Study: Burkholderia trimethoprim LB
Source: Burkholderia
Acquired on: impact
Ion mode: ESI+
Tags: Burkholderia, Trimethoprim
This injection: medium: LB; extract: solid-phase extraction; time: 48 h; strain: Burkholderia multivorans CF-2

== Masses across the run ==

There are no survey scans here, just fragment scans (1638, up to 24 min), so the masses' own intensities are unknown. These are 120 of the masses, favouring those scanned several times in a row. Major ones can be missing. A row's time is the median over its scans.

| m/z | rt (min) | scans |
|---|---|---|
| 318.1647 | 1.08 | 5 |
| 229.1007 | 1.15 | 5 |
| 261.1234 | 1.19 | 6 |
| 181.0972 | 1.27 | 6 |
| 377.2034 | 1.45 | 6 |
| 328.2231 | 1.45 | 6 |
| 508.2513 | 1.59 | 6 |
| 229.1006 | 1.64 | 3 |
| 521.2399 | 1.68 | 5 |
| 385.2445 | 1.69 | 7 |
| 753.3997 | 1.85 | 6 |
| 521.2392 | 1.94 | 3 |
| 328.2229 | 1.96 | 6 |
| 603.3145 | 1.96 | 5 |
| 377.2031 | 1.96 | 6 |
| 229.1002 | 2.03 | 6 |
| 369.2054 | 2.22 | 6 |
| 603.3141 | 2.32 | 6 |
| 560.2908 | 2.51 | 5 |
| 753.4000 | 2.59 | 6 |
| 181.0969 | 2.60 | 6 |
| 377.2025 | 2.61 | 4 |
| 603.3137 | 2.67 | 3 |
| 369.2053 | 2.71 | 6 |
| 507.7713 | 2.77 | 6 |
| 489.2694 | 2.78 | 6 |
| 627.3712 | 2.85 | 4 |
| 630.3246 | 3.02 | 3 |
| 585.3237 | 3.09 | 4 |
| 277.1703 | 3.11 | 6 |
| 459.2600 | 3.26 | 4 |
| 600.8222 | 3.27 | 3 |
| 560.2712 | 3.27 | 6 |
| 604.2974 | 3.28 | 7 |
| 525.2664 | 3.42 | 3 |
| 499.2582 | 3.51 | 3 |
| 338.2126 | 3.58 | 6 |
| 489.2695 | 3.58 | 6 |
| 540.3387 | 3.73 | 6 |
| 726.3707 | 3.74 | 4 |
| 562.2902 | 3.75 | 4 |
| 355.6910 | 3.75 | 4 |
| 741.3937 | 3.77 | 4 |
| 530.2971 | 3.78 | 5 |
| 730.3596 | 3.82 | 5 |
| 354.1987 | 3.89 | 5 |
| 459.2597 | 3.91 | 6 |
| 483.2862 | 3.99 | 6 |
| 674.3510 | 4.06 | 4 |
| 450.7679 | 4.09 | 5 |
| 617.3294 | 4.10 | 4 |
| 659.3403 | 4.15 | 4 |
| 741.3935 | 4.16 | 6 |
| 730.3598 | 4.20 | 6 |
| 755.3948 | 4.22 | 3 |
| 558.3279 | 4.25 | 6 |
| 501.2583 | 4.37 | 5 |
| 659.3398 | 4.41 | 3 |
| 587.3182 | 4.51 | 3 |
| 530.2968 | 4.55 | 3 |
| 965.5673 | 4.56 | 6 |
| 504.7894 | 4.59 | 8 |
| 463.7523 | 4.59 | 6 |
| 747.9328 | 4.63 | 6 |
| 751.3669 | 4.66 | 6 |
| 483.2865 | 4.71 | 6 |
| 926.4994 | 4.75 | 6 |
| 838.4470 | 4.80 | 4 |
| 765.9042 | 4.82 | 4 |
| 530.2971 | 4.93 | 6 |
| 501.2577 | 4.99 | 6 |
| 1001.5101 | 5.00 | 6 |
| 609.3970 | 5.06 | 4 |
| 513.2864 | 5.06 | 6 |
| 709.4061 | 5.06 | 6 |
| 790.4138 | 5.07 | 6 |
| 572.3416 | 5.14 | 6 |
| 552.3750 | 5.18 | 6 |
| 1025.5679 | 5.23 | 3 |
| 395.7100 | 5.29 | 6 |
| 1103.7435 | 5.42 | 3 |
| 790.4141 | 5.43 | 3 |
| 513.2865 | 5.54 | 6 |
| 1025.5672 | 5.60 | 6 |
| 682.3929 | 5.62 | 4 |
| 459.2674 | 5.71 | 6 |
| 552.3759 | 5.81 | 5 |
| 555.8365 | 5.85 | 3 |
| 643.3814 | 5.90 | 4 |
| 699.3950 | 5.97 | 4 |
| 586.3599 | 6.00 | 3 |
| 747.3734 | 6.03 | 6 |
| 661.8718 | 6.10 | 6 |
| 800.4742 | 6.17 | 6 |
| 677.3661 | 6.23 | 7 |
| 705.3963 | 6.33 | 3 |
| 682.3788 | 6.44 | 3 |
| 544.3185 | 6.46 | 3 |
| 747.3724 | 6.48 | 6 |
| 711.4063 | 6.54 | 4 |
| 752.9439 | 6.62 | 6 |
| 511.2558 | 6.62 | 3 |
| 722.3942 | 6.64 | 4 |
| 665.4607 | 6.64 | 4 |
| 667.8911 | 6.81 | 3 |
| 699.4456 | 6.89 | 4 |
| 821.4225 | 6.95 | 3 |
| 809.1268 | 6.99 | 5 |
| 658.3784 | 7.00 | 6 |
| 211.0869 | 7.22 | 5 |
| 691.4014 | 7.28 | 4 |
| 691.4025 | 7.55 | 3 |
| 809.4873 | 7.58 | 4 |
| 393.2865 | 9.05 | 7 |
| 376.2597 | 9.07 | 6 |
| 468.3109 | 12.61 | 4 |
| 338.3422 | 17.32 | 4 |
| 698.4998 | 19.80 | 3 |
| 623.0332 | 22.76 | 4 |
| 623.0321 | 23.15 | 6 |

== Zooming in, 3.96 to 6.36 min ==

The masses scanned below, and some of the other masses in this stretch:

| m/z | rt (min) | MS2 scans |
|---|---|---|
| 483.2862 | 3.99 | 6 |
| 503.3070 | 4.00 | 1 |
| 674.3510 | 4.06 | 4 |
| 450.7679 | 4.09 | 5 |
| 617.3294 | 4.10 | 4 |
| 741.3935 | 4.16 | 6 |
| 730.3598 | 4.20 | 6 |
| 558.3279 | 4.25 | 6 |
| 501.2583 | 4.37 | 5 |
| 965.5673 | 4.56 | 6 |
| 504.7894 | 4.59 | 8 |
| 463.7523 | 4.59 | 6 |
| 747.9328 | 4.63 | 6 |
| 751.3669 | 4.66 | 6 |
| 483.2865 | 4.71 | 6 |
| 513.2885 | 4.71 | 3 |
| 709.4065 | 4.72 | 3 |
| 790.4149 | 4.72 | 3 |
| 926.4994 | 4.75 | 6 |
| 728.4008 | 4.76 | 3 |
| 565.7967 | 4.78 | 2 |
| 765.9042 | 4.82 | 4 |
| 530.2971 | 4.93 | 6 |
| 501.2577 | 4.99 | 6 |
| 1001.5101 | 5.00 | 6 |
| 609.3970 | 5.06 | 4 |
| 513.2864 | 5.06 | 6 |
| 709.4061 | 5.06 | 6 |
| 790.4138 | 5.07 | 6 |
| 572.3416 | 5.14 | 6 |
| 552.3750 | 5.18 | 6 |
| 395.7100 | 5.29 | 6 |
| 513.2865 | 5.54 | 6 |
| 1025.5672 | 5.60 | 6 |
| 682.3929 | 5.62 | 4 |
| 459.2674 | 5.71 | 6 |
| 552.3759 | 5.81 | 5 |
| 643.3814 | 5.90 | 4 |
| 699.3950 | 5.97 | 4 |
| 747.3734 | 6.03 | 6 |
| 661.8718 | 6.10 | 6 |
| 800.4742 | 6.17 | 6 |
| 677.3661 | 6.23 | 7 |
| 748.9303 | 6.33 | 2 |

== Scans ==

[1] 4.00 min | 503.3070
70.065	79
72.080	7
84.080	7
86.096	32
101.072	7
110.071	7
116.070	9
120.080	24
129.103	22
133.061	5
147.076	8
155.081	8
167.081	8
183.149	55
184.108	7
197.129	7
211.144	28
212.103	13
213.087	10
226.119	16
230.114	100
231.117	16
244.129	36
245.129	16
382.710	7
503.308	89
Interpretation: Tentative composition C23H43N4O8+. Estimated probability 0.57.
Annotated peaks: 70.065 C4H8N+; 72.080 C4H10N+; 84.080 C5H10N+; 86.096 C5H12N+; 101.072 C4H9N2O+; 110.071 C5H8N3+; 116.070 C5H10NO2+; 129.103 C6H13N2O+; 133.061 C4H9N2O3+; 147.076 C5H11N2O3+; 155.081 C7H11N2O2+; 167.081 C8H11N2O2+; 184.108 C8H14N3O2+; 197.129 C10H17N2O2+; 212.103 C9H14N3O3+; 213.087 C9H13N2O4+; 226.119 C10H16N3O3+; 230.114 C9H16N3O4+; 244.129 C10H18N3O4+; 245.129 C14H17N2O2+; 503.308 precursor

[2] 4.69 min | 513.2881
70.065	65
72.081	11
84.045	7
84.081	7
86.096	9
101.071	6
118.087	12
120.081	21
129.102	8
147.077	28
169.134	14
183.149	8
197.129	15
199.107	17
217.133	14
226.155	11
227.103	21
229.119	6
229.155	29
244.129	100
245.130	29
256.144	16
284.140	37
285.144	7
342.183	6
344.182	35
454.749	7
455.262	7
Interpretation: By mass alone: 169.134 C9H17N2O+, 129.102 C6H13N2O+, 118.087 C5H12NO2+, 101.071 C4H9N2O+, 86.096 C5H12N+, 84.081 C5H10N+, 84.045 C4H6NO+, 72.081 C4H10N+, 70.065 C4H8N+.

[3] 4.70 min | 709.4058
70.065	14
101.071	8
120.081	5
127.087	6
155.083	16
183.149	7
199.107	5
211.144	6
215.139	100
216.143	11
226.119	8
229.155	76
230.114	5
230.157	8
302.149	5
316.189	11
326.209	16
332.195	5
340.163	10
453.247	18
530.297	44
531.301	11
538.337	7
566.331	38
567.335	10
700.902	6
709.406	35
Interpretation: By mass alone: 101.071 C4H9N2O+, 70.065 C4H8N+.

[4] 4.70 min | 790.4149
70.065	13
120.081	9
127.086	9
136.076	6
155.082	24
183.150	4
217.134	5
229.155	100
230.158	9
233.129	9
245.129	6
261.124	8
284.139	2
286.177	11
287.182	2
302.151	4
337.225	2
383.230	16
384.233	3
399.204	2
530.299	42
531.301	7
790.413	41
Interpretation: [M+H]+ of C41H55N7O9; probably CCC(C)C(NC(=O)C1CCCN1C(=O)CNC(=O)C1CCCN1C(=O)C(Cc1ccccc1)NC(=O)C1CCCN1C(=O)C(N)Cc1ccc(O)cc1)C(=O)O or a near isomer. Estimated probability 0.72.
Annotated peaks: 70.065 C4H8N+; 127.086 C6H11N2O+; 136.076 C8H10NO+; 155.082 C7H11N2O2+; 217.134 C13H17N2O+; 229.155 C11H21N2O3+; 233.129 C13H17N2O2+; 245.129 C14H17N2O2+; 261.124 C14H17N2O3+; 790.413 precursor

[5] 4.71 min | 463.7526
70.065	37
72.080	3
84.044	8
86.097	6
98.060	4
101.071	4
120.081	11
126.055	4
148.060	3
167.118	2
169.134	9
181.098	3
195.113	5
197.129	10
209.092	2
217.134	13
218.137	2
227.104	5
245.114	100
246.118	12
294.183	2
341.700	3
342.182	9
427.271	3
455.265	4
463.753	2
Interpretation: By mass alone: 169.134 C9H17N2O+, 86.097 C5H12N+, 84.044 C4H6NO+, 70.065 C4H8N+.

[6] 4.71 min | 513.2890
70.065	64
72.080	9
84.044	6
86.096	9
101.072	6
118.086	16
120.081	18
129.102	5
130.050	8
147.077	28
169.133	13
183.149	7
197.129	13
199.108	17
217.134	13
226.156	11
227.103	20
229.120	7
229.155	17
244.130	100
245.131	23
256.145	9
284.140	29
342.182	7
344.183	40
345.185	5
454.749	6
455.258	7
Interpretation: By mass alone: 130.050 C5H8NO3+, 118.086 C5H12NO2+, 101.072 C4H9N2O+, 86.096 C5H12N+, 84.044 C4H6NO+, 72.080 C4H10N+, 70.065 C4H8N+.

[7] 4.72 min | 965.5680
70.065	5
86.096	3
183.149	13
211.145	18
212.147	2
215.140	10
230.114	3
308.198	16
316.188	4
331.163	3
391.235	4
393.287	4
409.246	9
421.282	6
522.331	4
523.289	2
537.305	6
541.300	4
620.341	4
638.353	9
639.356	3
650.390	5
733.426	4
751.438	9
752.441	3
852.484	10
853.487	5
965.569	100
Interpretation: [M+H]+ of C45H76N10O13; a weak lead is CCC(C)C(N)C(=O)N1CCCC1C(=O)N1CCCC1C(=O)NC(CC(C)C)C(=O)NC(C(=O)NC(CCC(N)=O)C(=O)NC(C(=O)N1CCCC1C(=O)NC(C(=O)O)C(C)C)C(C)O)C(C)O or something close to it. Estimated probability 0.52. Likely class: Polypeptides.
Annotated peaks: 70.065 C4H8N+; 86.096 C5H12N+; 215.140 C10H19N2O3+; 965.569 precursor

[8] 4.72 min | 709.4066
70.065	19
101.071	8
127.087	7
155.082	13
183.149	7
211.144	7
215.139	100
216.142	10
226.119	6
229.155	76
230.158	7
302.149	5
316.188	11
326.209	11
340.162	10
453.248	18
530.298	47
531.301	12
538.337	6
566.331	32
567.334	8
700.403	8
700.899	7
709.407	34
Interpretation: By mass alone: 127.087 C6H11N2O+, 101.071 C4H9N2O+, 70.065 C4H8N+.

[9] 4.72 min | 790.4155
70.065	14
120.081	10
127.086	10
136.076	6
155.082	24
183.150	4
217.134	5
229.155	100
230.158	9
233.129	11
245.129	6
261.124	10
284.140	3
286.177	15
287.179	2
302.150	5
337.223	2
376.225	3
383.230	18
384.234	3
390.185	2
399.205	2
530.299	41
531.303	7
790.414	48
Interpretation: [M+H]+ of C41H55N7O9; probably CCC(C)C(NC(=O)C1CCCN1C(=O)CNC(=O)C1CCCN1C(=O)C(Cc1ccccc1)NC(=O)C1CCCN1C(=O)C(N)Cc1ccc(O)cc1)C(=O)O or a near isomer. Estimated probability 0.72.
Annotated peaks: 70.065 C4H8N+; 127.086 C6H11N2O+; 136.076 C8H10NO+; 155.082 C7H11N2O2+; 217.134 C13H17N2O+; 229.155 C11H21N2O3+; 233.129 C13H17N2O2+; 245.129 C14H17N2O2+; 261.124 C14H17N2O3+; 302.150 C16H20N3O3+; 790.414 precursor

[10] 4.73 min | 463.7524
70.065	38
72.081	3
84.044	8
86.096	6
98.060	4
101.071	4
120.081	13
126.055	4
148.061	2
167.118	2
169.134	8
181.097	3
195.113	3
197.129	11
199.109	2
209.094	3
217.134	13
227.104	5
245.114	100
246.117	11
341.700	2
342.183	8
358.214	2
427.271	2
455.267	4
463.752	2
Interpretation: By mass alone: 169.134 C9H17N2O+, 86.096 C5H12N+, 84.044 C4H6NO+, 70.065 C4H8N+.

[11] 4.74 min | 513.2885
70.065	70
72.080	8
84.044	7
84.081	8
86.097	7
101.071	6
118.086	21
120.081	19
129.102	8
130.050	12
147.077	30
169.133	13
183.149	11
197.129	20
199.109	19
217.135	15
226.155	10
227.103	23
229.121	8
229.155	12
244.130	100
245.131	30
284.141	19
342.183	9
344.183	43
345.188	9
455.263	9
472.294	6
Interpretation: Tentative composition C27H38N5O5+. The selected precursor is its M+1 isotope peak. Estimated probability 0.50.

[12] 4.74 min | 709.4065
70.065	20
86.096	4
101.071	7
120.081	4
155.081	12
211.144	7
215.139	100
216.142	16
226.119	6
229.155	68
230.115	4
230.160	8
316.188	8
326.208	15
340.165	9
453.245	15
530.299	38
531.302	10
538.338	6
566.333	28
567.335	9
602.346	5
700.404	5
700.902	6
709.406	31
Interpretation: By mass alone: 101.071 C4H9N2O+, 70.065 C4H8N+.

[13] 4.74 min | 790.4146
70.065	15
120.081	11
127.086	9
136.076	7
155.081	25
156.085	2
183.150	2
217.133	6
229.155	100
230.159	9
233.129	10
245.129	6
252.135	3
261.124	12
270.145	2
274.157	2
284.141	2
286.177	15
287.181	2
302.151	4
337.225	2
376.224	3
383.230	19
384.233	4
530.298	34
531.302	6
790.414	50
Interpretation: [M+H]+ of C41H55N7O9; probably CCC(C)C(NC(=O)C1CCCN1C(=O)CNC(=O)C1CCCN1C(=O)C(Cc1ccccc1)NC(=O)C1CCCN1C(=O)C(N)Cc1ccc(O)cc1)C(=O)O or a near isomer. Estimated probability 0.72.
Annotated peaks: 70.065 C4H8N+; 127.086 C6H11N2O+; 136.076 C8H10NO+; 155.081 C7H11N2O2+; 217.133 C13H17N2O+; 229.155 C11H21N2O3+; 233.129 C13H17N2O2+; 245.129 C14H17N2O2+; 261.124 C14H17N2O3+; 790.414 precursor

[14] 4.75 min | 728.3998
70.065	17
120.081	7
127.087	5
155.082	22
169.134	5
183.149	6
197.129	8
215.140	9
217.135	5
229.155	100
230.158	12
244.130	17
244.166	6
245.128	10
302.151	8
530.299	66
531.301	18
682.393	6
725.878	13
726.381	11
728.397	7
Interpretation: Tentative composition C36H54N7O9+. Estimated probability 0.62.
Annotated peaks: 70.065 C4H8N+; 127.087 C6H11N2O+; 155.082 C7H11N2O2+; 169.134 C9H17N2O+; 197.129 C10H17N2O2+; 215.140 C10H19N2O3+; 229.155 C11H21N2O3+; 244.166 C11H22N3O3+; 245.128 C14H17N2O2+; 682.393 C35H52N7O7+ (CH2O2 lost); 728.397 precursor

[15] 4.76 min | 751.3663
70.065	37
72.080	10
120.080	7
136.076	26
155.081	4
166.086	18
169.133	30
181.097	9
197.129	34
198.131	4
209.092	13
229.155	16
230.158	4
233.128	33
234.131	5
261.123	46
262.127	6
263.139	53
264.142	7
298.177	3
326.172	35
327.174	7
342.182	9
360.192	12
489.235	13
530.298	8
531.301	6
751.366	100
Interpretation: [M+H]+ of C38H50N6O10; probably CC(C)C(NC(=O)C1CCCN1C(=O)C(N)Cc1ccc(O)cc1)C(=O)NC(CCC(=O)O)C(=O)N1CCCC1C(=O)NC(Cc1ccccc1)C(=O)O or a near isomer. Estimated probability 0.72.
Annotated peaks: 70.065 C4H8N+; 72.080 C4H10N+; 136.076 C8H10NO+; 155.081 C7H11N2O2+; 166.086 C9H12NO2+; 169.133 C9H17N2O+; 181.097 C9H13N2O2+; 197.129 C10H17N2O2+; 209.092 C10H13N2O3+; 229.155 C11H21N2O3+; 233.128 C13H17N2O2+; 261.123 C14H17N2O3+; 263.139 C14H19N2O3+; 298.177 C14H24N3O4+; 326.172 C15H24N3O5+; 751.366 precursor

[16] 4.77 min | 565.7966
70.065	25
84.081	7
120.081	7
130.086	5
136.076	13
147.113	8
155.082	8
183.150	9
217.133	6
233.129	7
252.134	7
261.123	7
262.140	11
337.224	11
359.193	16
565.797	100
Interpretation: By mass alone: 136.076 C8H10NO+, 84.081 C5H10N+, 70.065 C4H8N+.

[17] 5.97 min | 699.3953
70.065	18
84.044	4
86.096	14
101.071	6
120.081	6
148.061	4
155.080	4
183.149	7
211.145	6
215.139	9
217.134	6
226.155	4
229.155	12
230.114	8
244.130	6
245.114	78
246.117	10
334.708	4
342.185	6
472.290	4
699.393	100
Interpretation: By mass alone: 101.071 C4H9N2O+, 86.096 C5H12N+, 84.044 C4H6NO+, 70.065 C4H8N+.

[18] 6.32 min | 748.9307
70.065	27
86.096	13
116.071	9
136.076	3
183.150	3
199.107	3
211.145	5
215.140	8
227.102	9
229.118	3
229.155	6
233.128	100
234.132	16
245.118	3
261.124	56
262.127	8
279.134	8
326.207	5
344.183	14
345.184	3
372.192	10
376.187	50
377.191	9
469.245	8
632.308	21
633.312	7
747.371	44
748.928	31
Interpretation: By mass alone: 116.071 C5H10NO2+, 86.096 C5H12N+, 70.065 C4H8N+.

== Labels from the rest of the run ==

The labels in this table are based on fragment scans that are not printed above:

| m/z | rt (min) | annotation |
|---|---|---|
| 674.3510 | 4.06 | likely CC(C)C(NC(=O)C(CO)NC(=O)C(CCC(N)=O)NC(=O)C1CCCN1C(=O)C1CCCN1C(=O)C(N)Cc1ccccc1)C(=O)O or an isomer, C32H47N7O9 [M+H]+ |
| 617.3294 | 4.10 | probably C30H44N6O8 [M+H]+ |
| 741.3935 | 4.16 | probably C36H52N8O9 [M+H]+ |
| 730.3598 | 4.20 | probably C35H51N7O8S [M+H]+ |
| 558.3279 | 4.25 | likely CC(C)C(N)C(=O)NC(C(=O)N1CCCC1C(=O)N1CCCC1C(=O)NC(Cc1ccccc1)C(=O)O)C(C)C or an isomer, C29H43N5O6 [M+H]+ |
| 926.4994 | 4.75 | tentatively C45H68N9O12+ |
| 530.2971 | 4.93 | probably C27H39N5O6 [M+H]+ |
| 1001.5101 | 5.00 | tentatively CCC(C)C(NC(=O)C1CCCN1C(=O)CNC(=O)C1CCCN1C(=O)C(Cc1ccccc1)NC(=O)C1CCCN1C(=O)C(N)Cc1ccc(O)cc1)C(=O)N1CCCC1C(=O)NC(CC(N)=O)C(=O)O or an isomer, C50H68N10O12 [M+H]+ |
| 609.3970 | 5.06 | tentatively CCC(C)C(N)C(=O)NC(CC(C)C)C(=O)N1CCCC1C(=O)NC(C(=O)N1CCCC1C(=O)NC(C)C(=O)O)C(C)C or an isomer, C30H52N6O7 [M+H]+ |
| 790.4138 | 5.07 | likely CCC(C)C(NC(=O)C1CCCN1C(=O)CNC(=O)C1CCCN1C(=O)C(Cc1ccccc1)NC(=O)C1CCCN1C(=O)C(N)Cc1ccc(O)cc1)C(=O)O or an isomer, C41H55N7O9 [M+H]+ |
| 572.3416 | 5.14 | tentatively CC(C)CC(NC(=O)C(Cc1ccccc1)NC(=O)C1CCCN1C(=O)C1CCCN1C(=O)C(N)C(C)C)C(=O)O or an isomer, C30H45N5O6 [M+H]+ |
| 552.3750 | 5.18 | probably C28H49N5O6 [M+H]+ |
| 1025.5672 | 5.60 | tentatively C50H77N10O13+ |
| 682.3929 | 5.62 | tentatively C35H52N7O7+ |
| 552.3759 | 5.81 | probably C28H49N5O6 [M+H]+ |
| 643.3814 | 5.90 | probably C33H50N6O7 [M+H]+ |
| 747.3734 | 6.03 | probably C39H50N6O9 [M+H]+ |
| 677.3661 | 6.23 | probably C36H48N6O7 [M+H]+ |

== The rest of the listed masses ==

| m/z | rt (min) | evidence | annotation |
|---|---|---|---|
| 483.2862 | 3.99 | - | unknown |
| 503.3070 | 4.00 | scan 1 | tentatively C23H43N4O8+ |
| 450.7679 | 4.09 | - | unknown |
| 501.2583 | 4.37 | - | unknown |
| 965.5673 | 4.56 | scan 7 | tentatively CCC(C)C(N)C(=O)N1CCCC1C(=O)N1CCCC1C(=O)NC(CC(C)C)C(=O)NC(C(=O)NC(CCC(N)=O)C(=O)NC(C(=O)N1CCCC1C(=O)NC(C(=O)O)C(C)C)C(C)O)C(C)O or an isomer, C45H76N10O13 [M+H]+ |
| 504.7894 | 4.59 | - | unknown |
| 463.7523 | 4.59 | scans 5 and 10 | unknown |
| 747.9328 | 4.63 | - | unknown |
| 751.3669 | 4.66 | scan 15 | likely CC(C)C(NC(=O)C1CCCN1C(=O)C(N)Cc1ccc(O)cc1)C(=O)NC(CCC(=O)O)C(=O)N1CCCC1C(=O)NC(Cc1ccccc1)C(=O)O or an isomer, C38H50N6O10 [M+H]+ |
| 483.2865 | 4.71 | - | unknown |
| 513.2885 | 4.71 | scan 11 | perhaps an isotope peak of C27H38N5O5+ |
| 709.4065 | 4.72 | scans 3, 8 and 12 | unknown |
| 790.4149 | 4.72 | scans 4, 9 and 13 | likely CCC(C)C(NC(=O)C1CCCN1C(=O)CNC(=O)C1CCCN1C(=O)C(Cc1ccccc1)NC(=O)C1CCCN1C(=O)C(N)Cc1ccc(O)cc1)C(=O)O or an isomer, C41H55N7O9 [M+H]+ |
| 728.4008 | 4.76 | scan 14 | tentatively C36H54N7O9+ |
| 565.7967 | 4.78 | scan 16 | unknown |
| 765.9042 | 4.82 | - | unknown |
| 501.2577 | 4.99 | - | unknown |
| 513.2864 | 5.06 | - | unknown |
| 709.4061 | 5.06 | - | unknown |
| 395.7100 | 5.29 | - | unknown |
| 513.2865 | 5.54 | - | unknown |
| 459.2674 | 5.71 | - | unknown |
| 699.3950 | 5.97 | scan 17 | unknown |
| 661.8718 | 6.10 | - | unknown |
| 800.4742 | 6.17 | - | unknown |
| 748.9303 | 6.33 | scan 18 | unknown |